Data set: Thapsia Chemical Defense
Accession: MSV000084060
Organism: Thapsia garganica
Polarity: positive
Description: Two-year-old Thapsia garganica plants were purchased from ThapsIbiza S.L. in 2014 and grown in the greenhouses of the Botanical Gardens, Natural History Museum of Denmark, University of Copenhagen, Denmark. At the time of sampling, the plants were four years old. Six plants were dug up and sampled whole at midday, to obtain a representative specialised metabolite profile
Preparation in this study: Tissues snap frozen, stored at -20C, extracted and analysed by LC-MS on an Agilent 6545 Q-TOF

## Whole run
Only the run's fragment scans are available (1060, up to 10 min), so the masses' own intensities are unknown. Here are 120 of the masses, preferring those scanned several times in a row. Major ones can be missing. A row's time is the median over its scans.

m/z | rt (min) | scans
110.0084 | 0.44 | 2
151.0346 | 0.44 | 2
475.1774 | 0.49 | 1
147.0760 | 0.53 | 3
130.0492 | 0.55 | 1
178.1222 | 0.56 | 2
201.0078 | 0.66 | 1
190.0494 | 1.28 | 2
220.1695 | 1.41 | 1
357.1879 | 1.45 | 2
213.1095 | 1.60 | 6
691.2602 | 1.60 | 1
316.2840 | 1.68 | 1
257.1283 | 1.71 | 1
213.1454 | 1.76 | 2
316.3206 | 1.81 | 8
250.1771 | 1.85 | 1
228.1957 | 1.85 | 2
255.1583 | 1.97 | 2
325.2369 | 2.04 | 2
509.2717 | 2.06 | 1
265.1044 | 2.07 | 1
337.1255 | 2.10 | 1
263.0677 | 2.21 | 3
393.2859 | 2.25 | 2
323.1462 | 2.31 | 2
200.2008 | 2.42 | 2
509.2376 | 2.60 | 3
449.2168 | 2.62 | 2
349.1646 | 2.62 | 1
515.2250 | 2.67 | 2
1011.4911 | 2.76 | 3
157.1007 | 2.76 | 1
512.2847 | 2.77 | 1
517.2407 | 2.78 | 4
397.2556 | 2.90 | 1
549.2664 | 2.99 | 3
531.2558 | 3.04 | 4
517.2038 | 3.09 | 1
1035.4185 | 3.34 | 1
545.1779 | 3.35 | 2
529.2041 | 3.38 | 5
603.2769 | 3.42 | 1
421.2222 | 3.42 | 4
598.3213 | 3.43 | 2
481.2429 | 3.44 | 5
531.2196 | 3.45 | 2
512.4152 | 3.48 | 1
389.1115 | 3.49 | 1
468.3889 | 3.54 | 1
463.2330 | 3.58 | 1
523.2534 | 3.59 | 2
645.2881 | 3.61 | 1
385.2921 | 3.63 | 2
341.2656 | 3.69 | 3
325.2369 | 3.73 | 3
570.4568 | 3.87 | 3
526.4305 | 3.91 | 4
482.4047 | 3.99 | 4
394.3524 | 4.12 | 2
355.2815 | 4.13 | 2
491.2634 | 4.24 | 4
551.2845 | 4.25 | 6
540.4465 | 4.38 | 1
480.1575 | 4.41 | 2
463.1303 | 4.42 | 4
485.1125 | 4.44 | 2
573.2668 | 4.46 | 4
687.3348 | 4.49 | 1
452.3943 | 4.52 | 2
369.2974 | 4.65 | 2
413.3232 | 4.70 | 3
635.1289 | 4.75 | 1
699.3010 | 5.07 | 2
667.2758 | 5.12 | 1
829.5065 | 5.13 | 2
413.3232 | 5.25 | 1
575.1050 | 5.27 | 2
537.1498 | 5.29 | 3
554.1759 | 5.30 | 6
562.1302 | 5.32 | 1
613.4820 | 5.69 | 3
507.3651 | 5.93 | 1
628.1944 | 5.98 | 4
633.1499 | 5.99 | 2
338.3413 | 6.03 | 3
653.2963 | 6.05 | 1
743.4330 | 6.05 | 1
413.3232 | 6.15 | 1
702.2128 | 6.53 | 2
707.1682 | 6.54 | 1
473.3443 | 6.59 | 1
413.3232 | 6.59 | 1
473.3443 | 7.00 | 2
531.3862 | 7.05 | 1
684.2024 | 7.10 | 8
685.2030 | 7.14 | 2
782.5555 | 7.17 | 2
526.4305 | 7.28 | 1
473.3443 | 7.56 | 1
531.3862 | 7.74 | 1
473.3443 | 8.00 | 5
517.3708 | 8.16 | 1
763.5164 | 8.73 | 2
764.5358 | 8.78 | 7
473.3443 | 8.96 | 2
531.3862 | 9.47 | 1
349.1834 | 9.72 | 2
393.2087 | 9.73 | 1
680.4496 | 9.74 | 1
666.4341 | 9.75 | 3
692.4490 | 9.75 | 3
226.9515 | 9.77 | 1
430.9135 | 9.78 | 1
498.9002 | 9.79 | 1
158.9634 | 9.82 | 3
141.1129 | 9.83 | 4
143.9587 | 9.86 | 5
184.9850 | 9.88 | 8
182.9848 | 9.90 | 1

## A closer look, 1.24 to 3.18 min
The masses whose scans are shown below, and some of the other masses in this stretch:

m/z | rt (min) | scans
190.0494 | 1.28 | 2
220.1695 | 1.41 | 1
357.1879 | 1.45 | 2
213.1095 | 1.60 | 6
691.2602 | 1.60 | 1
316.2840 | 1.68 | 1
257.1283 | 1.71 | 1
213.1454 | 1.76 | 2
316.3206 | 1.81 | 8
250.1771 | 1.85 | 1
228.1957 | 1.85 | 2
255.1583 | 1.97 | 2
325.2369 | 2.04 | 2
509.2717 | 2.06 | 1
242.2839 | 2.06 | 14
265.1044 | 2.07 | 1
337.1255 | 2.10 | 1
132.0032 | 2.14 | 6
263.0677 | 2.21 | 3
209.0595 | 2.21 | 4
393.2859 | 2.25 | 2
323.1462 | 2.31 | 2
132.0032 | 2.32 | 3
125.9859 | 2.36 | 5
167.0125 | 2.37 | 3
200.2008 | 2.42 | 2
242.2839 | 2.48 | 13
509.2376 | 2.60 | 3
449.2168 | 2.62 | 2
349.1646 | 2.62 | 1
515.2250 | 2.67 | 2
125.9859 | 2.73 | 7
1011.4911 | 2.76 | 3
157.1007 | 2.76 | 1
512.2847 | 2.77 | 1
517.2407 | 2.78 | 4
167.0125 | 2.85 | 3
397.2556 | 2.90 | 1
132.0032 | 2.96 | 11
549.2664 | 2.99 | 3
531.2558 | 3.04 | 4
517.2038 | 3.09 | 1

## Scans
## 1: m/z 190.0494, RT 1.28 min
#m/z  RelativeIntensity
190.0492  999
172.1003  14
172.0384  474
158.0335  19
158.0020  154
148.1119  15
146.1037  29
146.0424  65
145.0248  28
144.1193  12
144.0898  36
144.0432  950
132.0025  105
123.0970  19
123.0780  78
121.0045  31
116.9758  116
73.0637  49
Ion C10H8NO3+, likely [M+H]+ of C10H7NO3; structure open.
Candidates for C10H7NO3 [M+H]+, with the chance of each: Kynurenic acid, O=C(O)c1cc(=O)c2ccccc2[nH]1 (34%); not listed (66%)
Annotated peaks: m/z 144.0432 C9H6NO+ loss of CH2O2; m/z 172.0384 C10H6NO2+ loss of H2O; m/z 190.0492 C10H8NO3+ precursor

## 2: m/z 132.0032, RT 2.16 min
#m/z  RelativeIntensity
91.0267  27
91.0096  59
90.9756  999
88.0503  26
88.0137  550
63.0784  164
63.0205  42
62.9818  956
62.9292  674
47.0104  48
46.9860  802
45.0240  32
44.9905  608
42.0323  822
Reads as inorganic or metal-containing ion.

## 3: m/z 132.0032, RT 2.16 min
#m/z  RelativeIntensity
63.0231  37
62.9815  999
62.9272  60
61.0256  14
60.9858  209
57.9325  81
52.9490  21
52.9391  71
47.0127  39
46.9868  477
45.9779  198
Reads as inorganic or metal-containing ion.

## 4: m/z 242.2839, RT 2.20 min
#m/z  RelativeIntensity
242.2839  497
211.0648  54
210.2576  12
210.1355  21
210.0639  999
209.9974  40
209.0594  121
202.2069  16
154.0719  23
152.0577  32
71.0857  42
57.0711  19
The ion is C16H36N+. Much of the strong signal is not assigned to this ion.

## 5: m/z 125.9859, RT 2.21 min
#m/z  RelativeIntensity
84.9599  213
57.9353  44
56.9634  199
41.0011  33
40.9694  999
Reads as inorganic or metal-containing ion.

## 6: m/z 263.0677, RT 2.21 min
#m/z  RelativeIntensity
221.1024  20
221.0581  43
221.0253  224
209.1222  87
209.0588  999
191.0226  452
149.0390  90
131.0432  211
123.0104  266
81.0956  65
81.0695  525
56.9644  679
The ion is C15H12NaO3+. This scan alone may not settle the call. Much of the strong signal is not assigned to this ion.

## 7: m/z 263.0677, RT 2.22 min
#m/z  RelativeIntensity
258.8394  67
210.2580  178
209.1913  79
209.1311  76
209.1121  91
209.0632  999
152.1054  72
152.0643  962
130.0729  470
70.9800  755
Ion formula probably C15H12NaO3+. This scan alone may not settle the call. Much of the strong signal is not assigned to this ion.

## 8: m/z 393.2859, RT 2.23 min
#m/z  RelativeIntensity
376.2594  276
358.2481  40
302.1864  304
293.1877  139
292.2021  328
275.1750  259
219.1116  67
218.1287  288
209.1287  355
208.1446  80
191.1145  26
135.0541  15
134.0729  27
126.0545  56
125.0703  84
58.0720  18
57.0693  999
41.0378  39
Likely CC(C)(C)C(=O)Nc1cc(NC(=O)C(C)(C)C)cc(NC(=O)C(C)(C)C)c1 (C21H33N3O3, [M+NH4]+).
Candidates for C21H33N3O3 [M+NH4]+, with the chance of each: CC(C)(C)C(=O)Nc1cc(NC(=O)C(C)(C)C)cc(NC(=O)C(C)(C)C)c1 (71%); CC(C)(C)C(=O)Nc1cccc(NC(=O)C(C)(C)C)c1NC(=O)C(C)(C)C (4%); not listed (25%)
Annotated peaks: m/z 57.0693 C4H9+; m/z 125.0703 C6H9N2O+; m/z 126.0545 C6H8NO2+; m/z 208.1446 C11H18N3O+; m/z 209.1287 C11H17N2O2+; m/z 218.1287 C12H16N3O+; m/z 219.1116 C12H15N2O2+; m/z 275.1750 C16H23N2O2+; m/z 292.2021 C16H26N3O2+; m/z 293.1877 C19H23N3+•; m/z 302.1864 C19H26O3+•; m/z 358.2481 C21H32N3O2+ loss of H2O + NH3; m/z 376.2594 C21H34N3O3+ loss of NH3

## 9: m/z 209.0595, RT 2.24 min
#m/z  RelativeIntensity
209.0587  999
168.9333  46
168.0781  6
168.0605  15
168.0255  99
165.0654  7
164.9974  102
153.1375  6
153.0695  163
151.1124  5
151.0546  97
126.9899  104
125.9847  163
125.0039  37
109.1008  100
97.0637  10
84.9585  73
Ion formula probably C14H9O2+.

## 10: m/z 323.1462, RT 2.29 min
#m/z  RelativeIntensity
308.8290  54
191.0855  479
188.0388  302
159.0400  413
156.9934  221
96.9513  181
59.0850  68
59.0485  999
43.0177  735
Ion formula probably C15H24NaO6+. This scan alone may not settle the call.
Candidates for C15H24O6 [M+Na]+, with the chance of each: 2-[2-(2-prop-2-enoyloxypropoxy)propoxy]propyl prop-2-enoate, C=CC(=O)OCC(C)OCC(C)OCC(C)OC(=O)C=C (13%); not listed (87%)
Annotated peaks: m/z 43.0177 C2H3O+; m/z 59.0485 C3H7O+; m/z 59.0850 C4H11+

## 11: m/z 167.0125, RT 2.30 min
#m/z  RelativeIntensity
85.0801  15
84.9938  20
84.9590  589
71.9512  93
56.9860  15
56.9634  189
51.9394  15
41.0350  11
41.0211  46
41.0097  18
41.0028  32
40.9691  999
Reads as inorganic or metal-containing ion.

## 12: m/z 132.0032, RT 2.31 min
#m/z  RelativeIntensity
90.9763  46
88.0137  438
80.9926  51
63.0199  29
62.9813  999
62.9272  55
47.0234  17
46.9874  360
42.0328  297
Reads as inorganic or metal-containing ion.

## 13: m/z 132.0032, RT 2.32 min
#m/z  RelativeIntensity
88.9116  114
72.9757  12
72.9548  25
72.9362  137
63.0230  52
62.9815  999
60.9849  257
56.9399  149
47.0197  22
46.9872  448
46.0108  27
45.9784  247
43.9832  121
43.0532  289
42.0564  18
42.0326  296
Reads as inorganic or metal-containing ion.

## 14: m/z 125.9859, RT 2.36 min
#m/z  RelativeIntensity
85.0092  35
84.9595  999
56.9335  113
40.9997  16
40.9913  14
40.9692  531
Reads as inorganic or metal-containing ion.

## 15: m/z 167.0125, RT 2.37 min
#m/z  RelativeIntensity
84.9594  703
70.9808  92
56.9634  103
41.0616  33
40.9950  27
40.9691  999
Reads as inorganic or metal-containing ion.

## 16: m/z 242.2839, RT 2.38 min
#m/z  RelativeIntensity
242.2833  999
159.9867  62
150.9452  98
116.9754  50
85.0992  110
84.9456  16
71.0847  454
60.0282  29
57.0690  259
The ion is C16H36N+. Class: Organonitrogen compounds. This scan alone may not settle the call.
Annotated peaks: m/z 57.0690 C4H9+; m/z 71.0847 C5H11+; m/z 242.2833 C16H36N+ precursor

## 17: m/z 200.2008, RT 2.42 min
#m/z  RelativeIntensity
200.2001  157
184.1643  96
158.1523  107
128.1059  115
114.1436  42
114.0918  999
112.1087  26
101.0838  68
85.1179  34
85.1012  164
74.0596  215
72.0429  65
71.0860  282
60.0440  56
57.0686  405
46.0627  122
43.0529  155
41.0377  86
Ion C12H26NO+, likely [M+H]+ of C12H25NO; structure open.
Annotated peaks: m/z 41.0377 C3H5+; m/z 43.0529 C3H7+; m/z 57.0686 C4H9+; m/z 60.0440 C2H6NO+; m/z 71.0860 C5H11+; m/z 74.0596 C3H8NO+; m/z 85.1012 C6H13+; m/z 114.0918 C6H12NO+ loss of C6H14; m/z 128.1059 C7H14NO+ loss of C5H12; m/z 158.1523 C9H20NO+ loss of C3H6; m/z 200.2001 C12H26NO+ precursor

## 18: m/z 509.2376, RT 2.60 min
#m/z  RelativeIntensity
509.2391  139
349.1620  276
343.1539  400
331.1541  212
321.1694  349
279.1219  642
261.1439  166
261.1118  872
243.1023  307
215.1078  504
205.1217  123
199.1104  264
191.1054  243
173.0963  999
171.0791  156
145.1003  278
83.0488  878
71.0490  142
Ion C26H37O10+, likely [M+H]+ of C26H36O10; structure open.
Annotated peaks: m/z 71.0490 C4H7O+; m/z 83.0488 C5H7O+; m/z 145.1003 C11H13+; m/z 171.0791 C12H11O+; m/z 173.0963 C12H13O+; m/z 191.1054 C12H15O2+; m/z 199.1104 C14H15O+; m/z 205.1217 C13H17O2+; m/z 243.1023 C15H15O3+; m/z 261.1118 C15H17O4+; m/z 279.1219 C15H19O5+; m/z 321.1694 C18H25O5+; m/z 331.1541 C19H23O5+; m/z 343.1539 C20H23O5+; m/z 349.1620 C19H25O6+; m/z 509.2391 C26H37O10+ precursor

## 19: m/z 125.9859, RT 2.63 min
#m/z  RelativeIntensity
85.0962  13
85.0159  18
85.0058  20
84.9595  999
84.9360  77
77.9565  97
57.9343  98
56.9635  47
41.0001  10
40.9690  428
Reads as inorganic or metal-containing ion. This scan alone may not settle the call.

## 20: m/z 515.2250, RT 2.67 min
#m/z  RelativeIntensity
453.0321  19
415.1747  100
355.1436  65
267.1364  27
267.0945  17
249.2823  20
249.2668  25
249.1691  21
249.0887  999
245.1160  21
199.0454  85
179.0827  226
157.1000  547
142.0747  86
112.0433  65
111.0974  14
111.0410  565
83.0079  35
Ion C26H36NaO9+, likely [M+Na]+ of C26H36O9; structure open. Another ion of the same compound would help confirm this.
Annotated peaks: m/z 111.0410 C4H8NaO2+; m/z 157.1000 C12H13+; m/z 199.0454 C5H11O8+

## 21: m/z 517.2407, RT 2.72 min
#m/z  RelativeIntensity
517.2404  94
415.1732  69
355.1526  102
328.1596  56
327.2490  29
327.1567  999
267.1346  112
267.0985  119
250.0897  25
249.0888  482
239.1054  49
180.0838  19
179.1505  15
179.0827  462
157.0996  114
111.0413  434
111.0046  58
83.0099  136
Ion formula probably C28H37O9+. This scan alone may not settle the call.
Annotated peaks: m/z 157.0996 C12H13+; m/z 239.1054 C16H15O2+; m/z 249.0888 C17H13O2+; m/z 327.1567 C20H23O4+; m/z 355.1526 C21H23O5+; m/z 415.1732 C23H27O7+; m/z 517.2404 C28H37O9+ precursor

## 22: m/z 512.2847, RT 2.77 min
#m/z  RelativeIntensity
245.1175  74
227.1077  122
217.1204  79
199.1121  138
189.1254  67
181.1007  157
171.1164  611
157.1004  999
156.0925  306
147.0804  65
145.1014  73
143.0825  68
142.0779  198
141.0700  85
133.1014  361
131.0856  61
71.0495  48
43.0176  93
Ion C26H42NO9+, likely [M+NH4]+ of C26H38O9; structure open.
Annotated peaks: m/z 43.0176 C2H3O+; m/z 71.0495 C4H7O+; m/z 131.0856 C10H11+; m/z 133.1014 C10H13+; m/z 141.0700 C11H9+; m/z 142.0779 C11H10+•; m/z 145.1014 C11H13+; m/z 147.0804 C10H11O+; m/z 156.0925 C12H12+•; m/z 157.1004 C12H13+; m/z 171.1164 C13H15+; m/z 181.1007 C14H13+; m/z 189.1254 C13H17O+; m/z 199.1121 C14H15O+; m/z 217.1204 C14H17O2+; m/z 227.1077 C15H15O2+; m/z 245.1175 C15H17O3+

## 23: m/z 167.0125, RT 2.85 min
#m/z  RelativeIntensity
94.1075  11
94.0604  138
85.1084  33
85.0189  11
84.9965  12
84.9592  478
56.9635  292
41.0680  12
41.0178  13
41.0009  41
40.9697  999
Reads as inorganic or metal-containing ion.

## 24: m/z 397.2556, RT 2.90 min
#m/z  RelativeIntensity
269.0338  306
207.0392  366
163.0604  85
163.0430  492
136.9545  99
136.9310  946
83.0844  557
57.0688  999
Ion formula probably C22H37O6+. This scan alone may not settle the call. Much of the strong signal is not assigned to this ion.

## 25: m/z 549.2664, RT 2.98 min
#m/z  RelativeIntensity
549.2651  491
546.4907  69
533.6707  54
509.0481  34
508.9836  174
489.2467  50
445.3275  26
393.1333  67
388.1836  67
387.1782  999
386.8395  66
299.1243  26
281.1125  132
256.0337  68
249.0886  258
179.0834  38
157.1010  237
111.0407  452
Ion formula probably C27H42NaO10+. This scan alone may not settle the call.
Annotated peaks: m/z 111.0407 C4H8NaO2+; m/z 157.1010 C12H13+; m/z 281.1125 C16H18NaO3+; m/z 387.1782 C20H28NaO6+; m/z 549.2651 C27H42NaO10+ precursor

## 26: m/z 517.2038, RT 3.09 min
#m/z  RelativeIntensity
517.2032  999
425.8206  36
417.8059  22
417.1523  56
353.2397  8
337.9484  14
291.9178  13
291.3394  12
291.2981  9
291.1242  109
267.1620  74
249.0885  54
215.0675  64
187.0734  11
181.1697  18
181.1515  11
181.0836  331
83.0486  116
Ion C25H34NaO10+, likely [M+Na]+ of C25H34O10; structure open.
Candidates for C25H34O10 [M+Na]+, with the chance of each: CC=C(C)C(=O)OC(c1cc(OC)c2c(c1)OCO2)C(C)OC(=O)C(C)(O)C(C)OC(=O)CCC (48%); CC=C(C)C(=O)OC(c1cc(OC)c2c(c1)OCO2)C(C)OC(=O)C(O)C(C)OC(=O)CC(C)C (9%); COc1cc(C(OC(=O)C=C(C)C)C(C)OC(=O)C(O)C(C)OC(=O)CC(C)C)cc2c1OCO2 (3%); not listed (40%)
Annotated peaks: m/z 83.0486 C5H7O+; m/z 181.0836 C8H14NaO3+; m/z 215.0675 C11H12NaO3+; m/z 517.2032 C25H34NaO10+ precursor

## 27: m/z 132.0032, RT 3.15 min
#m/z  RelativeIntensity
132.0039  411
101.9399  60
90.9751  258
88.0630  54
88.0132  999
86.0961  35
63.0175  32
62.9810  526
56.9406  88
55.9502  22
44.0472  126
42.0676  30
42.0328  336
Probably not a sample metabolite as such: salt cluster ion, C3H4NO2Na2+. This scan alone may not settle the call.

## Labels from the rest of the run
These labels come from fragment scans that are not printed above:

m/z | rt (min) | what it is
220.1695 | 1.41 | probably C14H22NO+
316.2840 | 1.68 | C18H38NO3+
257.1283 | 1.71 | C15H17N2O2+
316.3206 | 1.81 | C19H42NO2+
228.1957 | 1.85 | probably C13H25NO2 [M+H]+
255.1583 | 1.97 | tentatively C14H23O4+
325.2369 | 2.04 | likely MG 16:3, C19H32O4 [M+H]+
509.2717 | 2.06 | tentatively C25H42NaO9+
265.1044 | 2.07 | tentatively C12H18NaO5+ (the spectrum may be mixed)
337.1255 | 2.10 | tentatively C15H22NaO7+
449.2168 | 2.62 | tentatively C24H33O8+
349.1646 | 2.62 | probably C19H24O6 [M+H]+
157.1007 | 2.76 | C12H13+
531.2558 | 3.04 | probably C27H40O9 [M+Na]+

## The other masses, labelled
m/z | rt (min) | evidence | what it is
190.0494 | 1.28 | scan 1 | probably C10H7NO3 [M+H]+
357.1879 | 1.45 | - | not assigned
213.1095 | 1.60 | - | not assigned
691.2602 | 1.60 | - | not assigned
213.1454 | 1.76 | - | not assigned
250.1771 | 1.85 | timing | probably [M+Na]+ of the molecule that gives 228.1957 (C13H25NO2)
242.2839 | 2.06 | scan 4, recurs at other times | probably C16H36N+ (the spectrum may be mixed) (perhaps background, or a peak's tail)
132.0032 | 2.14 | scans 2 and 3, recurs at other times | probably an inorganic or metal-containing ion (perhaps background, or a peak's tail)
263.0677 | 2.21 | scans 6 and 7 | probably C15H12NaO3+ (the spectrum may be mixed)
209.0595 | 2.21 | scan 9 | tentatively C14H9O2+
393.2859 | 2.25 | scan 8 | likely CC(C)(C)C(=O)Nc1cc(NC(=O)C(C)(C)C)cc(NC(=O)C(C)(C)C)c1, C21H33N3O3 [M+NH4]+, usually a lab contaminant
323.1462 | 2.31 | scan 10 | tentatively C15H24NaO6+
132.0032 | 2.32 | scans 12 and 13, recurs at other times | probably an inorganic or metal-containing ion (perhaps background, or a peak's tail)
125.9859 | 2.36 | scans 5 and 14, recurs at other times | probably an inorganic or metal-containing ion (perhaps background, or a peak's tail)
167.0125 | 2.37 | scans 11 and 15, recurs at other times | probably an inorganic or metal-containing ion (perhaps background, or a peak's tail)
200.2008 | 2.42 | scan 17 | probably C12H25NO [M+H]+
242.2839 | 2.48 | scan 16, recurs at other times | probably C16H36N+ (perhaps background, or a peak's tail)
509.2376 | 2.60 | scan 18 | probably C26H36O10 [M+H]+
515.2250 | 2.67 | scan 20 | probably C26H36O9 [M+Na]+
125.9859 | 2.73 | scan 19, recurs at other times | probably an inorganic or metal-containing ion (perhaps background, or a peak's tail)
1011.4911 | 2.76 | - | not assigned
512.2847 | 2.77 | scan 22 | probably C26H38O9 [M+NH4]+
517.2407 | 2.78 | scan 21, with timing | tentatively C28H37O9+, though it may just be [M+Na]+ of the molecule that gives 512.2847 (C26H38O9)
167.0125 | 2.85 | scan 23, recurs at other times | probably an inorganic or metal-containing ion (perhaps background, or a peak's tail)
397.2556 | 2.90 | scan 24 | tentatively C22H37O6+ (the spectrum may be mixed)
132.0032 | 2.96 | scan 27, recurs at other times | probably a salt cluster ion (perhaps background, or a peak's tail)
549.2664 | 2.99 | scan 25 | tentatively C27H42NaO10+
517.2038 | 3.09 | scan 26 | probably C25H34O10 [M+Na]+

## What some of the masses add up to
- At 1.85 min, 2 masses probably come from one molecule, C13H25NO2: 228.1957 [M+H]+ and 250.1771 [M+Na]+.